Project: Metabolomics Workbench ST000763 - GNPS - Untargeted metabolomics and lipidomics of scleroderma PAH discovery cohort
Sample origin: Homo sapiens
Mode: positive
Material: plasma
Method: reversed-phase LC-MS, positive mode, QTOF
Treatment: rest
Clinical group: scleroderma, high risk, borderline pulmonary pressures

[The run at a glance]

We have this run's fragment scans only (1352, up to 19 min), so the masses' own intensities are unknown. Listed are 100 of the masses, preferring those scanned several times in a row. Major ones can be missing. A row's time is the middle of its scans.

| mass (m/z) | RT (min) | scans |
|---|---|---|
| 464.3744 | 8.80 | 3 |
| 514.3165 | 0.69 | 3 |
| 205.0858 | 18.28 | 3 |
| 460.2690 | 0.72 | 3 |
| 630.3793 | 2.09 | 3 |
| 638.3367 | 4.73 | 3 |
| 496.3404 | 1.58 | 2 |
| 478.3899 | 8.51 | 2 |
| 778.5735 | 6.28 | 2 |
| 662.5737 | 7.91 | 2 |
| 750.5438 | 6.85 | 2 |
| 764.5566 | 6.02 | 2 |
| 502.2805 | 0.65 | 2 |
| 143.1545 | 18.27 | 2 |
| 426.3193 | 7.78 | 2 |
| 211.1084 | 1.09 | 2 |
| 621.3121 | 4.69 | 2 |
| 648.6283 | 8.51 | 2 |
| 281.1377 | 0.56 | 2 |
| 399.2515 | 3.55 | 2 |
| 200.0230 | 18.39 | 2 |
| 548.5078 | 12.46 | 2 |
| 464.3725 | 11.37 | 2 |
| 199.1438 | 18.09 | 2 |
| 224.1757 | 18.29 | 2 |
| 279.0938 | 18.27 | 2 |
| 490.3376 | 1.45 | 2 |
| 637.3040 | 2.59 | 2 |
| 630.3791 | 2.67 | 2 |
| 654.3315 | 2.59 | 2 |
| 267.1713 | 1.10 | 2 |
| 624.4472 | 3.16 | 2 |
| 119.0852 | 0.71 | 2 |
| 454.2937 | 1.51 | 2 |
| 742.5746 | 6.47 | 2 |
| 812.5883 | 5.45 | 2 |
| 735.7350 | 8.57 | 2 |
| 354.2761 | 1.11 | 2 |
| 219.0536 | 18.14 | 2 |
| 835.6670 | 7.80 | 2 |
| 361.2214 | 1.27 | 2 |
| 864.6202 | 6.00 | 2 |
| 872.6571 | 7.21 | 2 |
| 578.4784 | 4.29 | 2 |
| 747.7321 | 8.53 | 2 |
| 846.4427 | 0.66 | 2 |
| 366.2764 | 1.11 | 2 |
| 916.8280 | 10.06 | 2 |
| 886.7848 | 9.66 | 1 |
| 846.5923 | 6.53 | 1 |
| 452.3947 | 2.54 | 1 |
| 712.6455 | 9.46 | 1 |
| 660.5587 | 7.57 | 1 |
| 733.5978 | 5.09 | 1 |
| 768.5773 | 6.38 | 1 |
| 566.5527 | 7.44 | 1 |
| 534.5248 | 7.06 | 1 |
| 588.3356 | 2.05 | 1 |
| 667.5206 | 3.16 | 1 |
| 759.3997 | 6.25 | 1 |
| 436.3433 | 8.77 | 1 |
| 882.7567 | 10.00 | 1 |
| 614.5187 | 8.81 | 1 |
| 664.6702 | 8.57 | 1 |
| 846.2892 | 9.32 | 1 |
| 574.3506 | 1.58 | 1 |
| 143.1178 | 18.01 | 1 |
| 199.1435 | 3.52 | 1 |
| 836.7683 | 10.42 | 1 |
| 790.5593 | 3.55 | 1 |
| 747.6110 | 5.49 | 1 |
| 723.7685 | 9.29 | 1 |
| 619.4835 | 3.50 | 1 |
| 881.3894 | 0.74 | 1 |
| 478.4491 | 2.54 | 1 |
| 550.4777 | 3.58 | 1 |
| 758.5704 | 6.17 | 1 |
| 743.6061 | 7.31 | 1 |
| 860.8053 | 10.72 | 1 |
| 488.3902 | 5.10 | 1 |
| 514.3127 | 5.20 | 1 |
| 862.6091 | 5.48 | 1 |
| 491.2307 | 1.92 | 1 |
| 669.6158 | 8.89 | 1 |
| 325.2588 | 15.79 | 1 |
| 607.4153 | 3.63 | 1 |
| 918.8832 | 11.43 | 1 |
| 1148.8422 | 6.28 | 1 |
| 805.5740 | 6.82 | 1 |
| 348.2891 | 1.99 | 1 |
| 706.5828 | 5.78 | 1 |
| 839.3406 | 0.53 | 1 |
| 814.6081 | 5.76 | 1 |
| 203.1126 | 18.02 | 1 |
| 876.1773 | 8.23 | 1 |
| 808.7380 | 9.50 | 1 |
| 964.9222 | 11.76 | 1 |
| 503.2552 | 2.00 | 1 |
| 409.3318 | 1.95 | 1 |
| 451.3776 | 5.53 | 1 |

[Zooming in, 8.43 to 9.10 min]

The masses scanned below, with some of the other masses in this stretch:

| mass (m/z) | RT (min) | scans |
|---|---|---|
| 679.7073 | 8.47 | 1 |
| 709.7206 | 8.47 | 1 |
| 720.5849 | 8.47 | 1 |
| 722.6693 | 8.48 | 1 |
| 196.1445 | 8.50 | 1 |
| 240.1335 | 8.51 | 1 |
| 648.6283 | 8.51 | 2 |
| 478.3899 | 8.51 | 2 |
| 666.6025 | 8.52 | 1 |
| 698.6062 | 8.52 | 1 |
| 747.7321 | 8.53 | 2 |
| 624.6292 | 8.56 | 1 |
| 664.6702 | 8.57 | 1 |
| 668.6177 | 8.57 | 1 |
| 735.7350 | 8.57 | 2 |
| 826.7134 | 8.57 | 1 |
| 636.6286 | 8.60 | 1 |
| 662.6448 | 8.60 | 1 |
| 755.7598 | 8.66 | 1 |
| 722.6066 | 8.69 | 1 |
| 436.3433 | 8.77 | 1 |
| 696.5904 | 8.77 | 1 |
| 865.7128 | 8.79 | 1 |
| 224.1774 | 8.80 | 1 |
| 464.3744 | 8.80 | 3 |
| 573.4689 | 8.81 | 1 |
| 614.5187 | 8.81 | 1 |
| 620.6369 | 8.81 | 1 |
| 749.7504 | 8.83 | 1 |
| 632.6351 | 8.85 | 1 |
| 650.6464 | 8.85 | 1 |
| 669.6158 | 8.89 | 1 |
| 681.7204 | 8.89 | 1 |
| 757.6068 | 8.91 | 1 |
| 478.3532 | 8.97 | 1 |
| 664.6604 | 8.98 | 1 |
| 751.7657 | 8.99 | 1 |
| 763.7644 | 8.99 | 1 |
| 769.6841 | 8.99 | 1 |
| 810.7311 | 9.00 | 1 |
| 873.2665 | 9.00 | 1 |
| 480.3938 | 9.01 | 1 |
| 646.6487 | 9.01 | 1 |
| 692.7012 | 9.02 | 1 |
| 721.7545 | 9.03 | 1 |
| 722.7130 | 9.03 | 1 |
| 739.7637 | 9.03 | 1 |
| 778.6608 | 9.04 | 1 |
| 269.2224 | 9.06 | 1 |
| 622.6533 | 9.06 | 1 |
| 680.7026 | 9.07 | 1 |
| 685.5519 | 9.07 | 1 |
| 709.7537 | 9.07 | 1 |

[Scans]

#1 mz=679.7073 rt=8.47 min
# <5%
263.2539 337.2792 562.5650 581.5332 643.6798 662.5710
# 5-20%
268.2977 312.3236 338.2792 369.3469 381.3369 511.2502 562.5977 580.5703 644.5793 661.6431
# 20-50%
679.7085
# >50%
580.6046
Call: Candidate ion formulas, none certain: C44H91N2O2+ 0.09. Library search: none.

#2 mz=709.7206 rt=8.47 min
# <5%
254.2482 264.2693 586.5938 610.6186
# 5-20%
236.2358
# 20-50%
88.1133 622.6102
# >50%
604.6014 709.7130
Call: Fragments with one fitting formula: 88.1133 C5H14N+. Candidate ion formulas, none certain: C45H93N2O3+ 0.08. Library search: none.

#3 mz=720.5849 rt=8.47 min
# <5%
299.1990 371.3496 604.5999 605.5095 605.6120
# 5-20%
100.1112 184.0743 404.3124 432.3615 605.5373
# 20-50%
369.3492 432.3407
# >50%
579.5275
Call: Ion formula probably C45H79NNaO4+. This ion alone may not settle the call.

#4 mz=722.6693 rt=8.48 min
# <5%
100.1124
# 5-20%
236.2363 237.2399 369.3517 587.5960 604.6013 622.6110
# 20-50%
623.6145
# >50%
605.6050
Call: Ion formula probably C45H88NO5+.

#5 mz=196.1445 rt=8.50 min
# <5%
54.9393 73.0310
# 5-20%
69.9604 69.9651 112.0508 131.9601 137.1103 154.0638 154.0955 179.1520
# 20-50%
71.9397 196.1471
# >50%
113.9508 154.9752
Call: Ion formula probably C10H18N3O+. This ion alone may not settle the call. Some main peaks are unassigned, so the spectrum may be mixed.

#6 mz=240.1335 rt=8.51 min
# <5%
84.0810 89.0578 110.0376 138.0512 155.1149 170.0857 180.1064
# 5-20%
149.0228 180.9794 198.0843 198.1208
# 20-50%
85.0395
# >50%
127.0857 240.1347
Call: Fragments with one fitting formula: 85.0395 C3H5N2O+, 84.0810 C5H10N+. Formula: undetermined. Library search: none.

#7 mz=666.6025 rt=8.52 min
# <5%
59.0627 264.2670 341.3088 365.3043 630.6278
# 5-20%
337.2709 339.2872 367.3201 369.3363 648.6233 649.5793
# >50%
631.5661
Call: Likely formula C41H76O5 ([M+NH4]+, ion C41H80NO5+).

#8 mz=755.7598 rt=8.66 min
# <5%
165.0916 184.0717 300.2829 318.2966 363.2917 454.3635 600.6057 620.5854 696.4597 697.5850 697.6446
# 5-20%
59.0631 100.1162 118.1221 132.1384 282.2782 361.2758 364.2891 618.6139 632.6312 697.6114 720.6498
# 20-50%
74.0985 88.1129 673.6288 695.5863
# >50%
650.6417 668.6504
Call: Fragments with one fitting formula: 132.1384 C7H18NO+, 118.1221 C6H16NO+, 88.1129 C5H14N+. Formula: undetermined. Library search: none.

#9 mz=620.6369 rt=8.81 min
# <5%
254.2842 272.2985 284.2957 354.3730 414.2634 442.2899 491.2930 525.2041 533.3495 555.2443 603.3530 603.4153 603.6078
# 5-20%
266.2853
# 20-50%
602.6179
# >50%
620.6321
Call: The ion is C41H82NO2+. This scan alone may not settle the call.

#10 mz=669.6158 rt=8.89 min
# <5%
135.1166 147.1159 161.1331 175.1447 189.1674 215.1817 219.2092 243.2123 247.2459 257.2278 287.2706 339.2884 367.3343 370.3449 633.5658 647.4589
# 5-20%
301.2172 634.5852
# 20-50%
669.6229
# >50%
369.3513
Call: Ion formula probably C45H81O3+. Likely class: Steroids and steroid derivatives.
Structure candidates for C45H80O3 [M+H]+, most likely first: 0.34 CCCCCCC(O)CCCCCCCCCCC(=O)OC1CCC2(C)C(=CCC3C2CCC2(C)C(C(C)CCCC(C)C)CCC32)C1; 0.06 CC(C)CCCC(C)C1CCC2C3CC=C4CC(OC(=O)CCCCCCCCCCCCCCCCCO)CCC4(C)C3CCC12C; 0.05 CCCCCCCCCCCCCCCCCOC(=O)OC1CCC2(C)C(=CCC3C2CCC2(C)C(C(C)CCCC(C)C)CCC32)C1; 0.55 other

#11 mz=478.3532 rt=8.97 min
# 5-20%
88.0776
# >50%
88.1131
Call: Fragments with one fitting formula: 88.1131 C5H14N+. Candidate ion formulas, none certain: C28H48NO5+ 0.37. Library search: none.

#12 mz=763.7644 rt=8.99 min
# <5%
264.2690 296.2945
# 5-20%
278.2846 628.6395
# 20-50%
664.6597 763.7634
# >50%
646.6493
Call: Likely formula C49H95NO3 ([M+NH4]+, ion C49H99N2O3+).

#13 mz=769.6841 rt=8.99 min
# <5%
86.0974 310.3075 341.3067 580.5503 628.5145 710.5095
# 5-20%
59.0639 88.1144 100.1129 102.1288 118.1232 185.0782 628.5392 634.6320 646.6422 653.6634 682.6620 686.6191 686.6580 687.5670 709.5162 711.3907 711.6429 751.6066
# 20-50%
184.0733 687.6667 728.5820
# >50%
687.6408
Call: Fragments with one fitting formula: 118.1232 C6H16NO+, 102.1288 C6H16N+, 100.1129 C6H14N+. Formula: undetermined. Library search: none.

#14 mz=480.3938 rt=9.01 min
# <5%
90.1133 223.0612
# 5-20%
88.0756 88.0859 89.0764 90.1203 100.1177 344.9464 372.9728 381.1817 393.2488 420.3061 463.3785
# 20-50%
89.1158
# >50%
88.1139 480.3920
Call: Fragments with one fitting formula: 88.0859 C3H10N3+, 88.0756 C4H10NO+. Formula: undetermined. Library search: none.

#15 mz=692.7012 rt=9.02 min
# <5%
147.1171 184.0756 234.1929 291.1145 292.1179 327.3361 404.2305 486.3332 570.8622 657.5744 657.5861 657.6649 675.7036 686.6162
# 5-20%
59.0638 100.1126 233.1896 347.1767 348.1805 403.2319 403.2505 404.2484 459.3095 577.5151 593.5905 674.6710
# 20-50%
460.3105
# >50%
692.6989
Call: Fragments with one fitting formula: 147.1171 C11H15+, 100.1126 C6H14N+. Formula: undetermined. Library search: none.

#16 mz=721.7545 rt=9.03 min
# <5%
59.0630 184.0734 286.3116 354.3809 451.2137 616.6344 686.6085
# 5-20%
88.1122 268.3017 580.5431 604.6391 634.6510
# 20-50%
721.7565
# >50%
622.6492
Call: Fragments with one fitting formula: 88.1122 C5H14N+. Candidate ion formulas, none certain: C47H97N2O2+ 0.53. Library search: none.

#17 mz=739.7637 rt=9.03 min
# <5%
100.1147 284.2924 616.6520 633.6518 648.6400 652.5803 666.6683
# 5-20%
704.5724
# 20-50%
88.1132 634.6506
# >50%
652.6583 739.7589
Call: Fragments with one fitting formula: 88.1132 C5H14N+. Candidate ion formulas, none certain: C47H99N2O3+ 0.09. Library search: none.

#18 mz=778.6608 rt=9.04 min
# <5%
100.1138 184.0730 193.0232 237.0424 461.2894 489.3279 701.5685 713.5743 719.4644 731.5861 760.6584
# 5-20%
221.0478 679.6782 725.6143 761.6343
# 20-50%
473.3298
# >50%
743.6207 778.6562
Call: Mass differences fit NH3 to 761.6343, H2O + NH3 to 743.6207. Formula: undetermined. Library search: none.

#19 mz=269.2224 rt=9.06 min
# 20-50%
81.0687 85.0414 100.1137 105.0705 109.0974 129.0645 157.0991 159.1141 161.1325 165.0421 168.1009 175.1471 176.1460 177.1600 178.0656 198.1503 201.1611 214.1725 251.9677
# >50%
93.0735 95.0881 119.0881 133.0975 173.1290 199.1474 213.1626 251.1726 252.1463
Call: Mass differences fit C5H8 to 201.1611. Fragments with one fitting formula: 161.1325 C12H17+. Formula: undetermined. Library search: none.

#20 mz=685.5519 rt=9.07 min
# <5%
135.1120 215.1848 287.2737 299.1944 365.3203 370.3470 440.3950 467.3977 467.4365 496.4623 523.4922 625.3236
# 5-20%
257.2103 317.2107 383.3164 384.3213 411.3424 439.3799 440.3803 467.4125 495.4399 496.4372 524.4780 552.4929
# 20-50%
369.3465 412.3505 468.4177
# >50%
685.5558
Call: The ion is C45H74NaO3+. This ion alone may not settle the call.

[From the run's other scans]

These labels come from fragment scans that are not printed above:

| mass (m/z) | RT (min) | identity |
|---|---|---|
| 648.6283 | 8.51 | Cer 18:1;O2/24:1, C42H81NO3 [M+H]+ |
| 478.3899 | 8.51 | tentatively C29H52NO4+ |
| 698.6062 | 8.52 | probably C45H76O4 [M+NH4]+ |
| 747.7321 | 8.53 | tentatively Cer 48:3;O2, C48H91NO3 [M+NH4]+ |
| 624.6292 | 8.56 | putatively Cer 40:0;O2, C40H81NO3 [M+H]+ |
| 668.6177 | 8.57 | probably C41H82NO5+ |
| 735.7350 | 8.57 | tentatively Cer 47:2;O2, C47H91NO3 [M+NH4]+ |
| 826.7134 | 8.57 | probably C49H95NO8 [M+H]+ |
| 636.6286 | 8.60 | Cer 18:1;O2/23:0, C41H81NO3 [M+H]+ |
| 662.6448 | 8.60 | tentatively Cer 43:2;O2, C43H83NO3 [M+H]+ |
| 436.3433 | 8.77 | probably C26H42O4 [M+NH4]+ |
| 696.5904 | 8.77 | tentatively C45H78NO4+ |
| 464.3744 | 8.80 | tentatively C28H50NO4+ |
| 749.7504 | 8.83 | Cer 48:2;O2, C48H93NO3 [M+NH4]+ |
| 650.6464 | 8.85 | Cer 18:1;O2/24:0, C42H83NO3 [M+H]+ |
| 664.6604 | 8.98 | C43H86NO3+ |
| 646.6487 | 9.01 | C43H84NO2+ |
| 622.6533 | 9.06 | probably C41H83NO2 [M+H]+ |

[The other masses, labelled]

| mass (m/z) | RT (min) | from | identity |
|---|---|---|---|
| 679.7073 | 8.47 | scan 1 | unlabelled |
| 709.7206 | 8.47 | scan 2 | unlabelled |
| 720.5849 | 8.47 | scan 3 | tentatively C45H79NNaO4+ |
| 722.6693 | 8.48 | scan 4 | tentatively C45H88NO5+ |
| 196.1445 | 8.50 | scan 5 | tentatively C10H18N3O+ (the spectrum may be mixed) |
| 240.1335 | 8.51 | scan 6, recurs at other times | unlabelled (perhaps background, or a peak's tail) |
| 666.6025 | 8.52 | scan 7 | probably C41H76O5 [M+NH4]+ |
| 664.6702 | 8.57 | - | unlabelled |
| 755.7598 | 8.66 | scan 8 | unlabelled |
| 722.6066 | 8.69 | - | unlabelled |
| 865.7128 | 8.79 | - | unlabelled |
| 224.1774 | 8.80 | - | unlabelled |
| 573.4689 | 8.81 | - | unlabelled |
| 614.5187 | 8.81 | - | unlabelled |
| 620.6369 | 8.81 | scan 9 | probably C41H82NO2+ |
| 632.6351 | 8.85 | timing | probably [M+H-H2O]+ of the molecule that gives 650.6464 (Cer 18:1;O2/24:0) |
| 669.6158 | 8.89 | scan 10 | tentatively C45H81O3+ |
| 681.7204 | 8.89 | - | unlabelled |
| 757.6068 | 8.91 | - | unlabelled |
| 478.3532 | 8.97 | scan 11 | unlabelled |
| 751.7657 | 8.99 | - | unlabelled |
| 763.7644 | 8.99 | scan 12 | probably C49H95NO3 [M+NH4]+ |
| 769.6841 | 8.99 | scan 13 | unlabelled |
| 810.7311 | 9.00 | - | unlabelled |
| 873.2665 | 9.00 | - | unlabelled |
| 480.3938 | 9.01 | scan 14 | unlabelled |
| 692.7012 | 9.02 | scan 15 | unlabelled |
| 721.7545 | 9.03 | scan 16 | unlabelled |
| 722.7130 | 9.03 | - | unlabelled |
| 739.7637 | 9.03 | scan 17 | unlabelled |
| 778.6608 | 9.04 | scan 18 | unlabelled |
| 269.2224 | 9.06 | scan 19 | unlabelled |
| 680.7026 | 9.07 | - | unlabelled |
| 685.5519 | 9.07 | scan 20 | probably C45H74NaO3+ |
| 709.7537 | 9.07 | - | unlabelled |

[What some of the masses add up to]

- At 8.85 min, 2 masses probably come from one molecule, Cer 18:1;O2/24:0 (C42H83NO3): 650.6464 [M+H]+ and 632.6351 [M+H-H2O]+.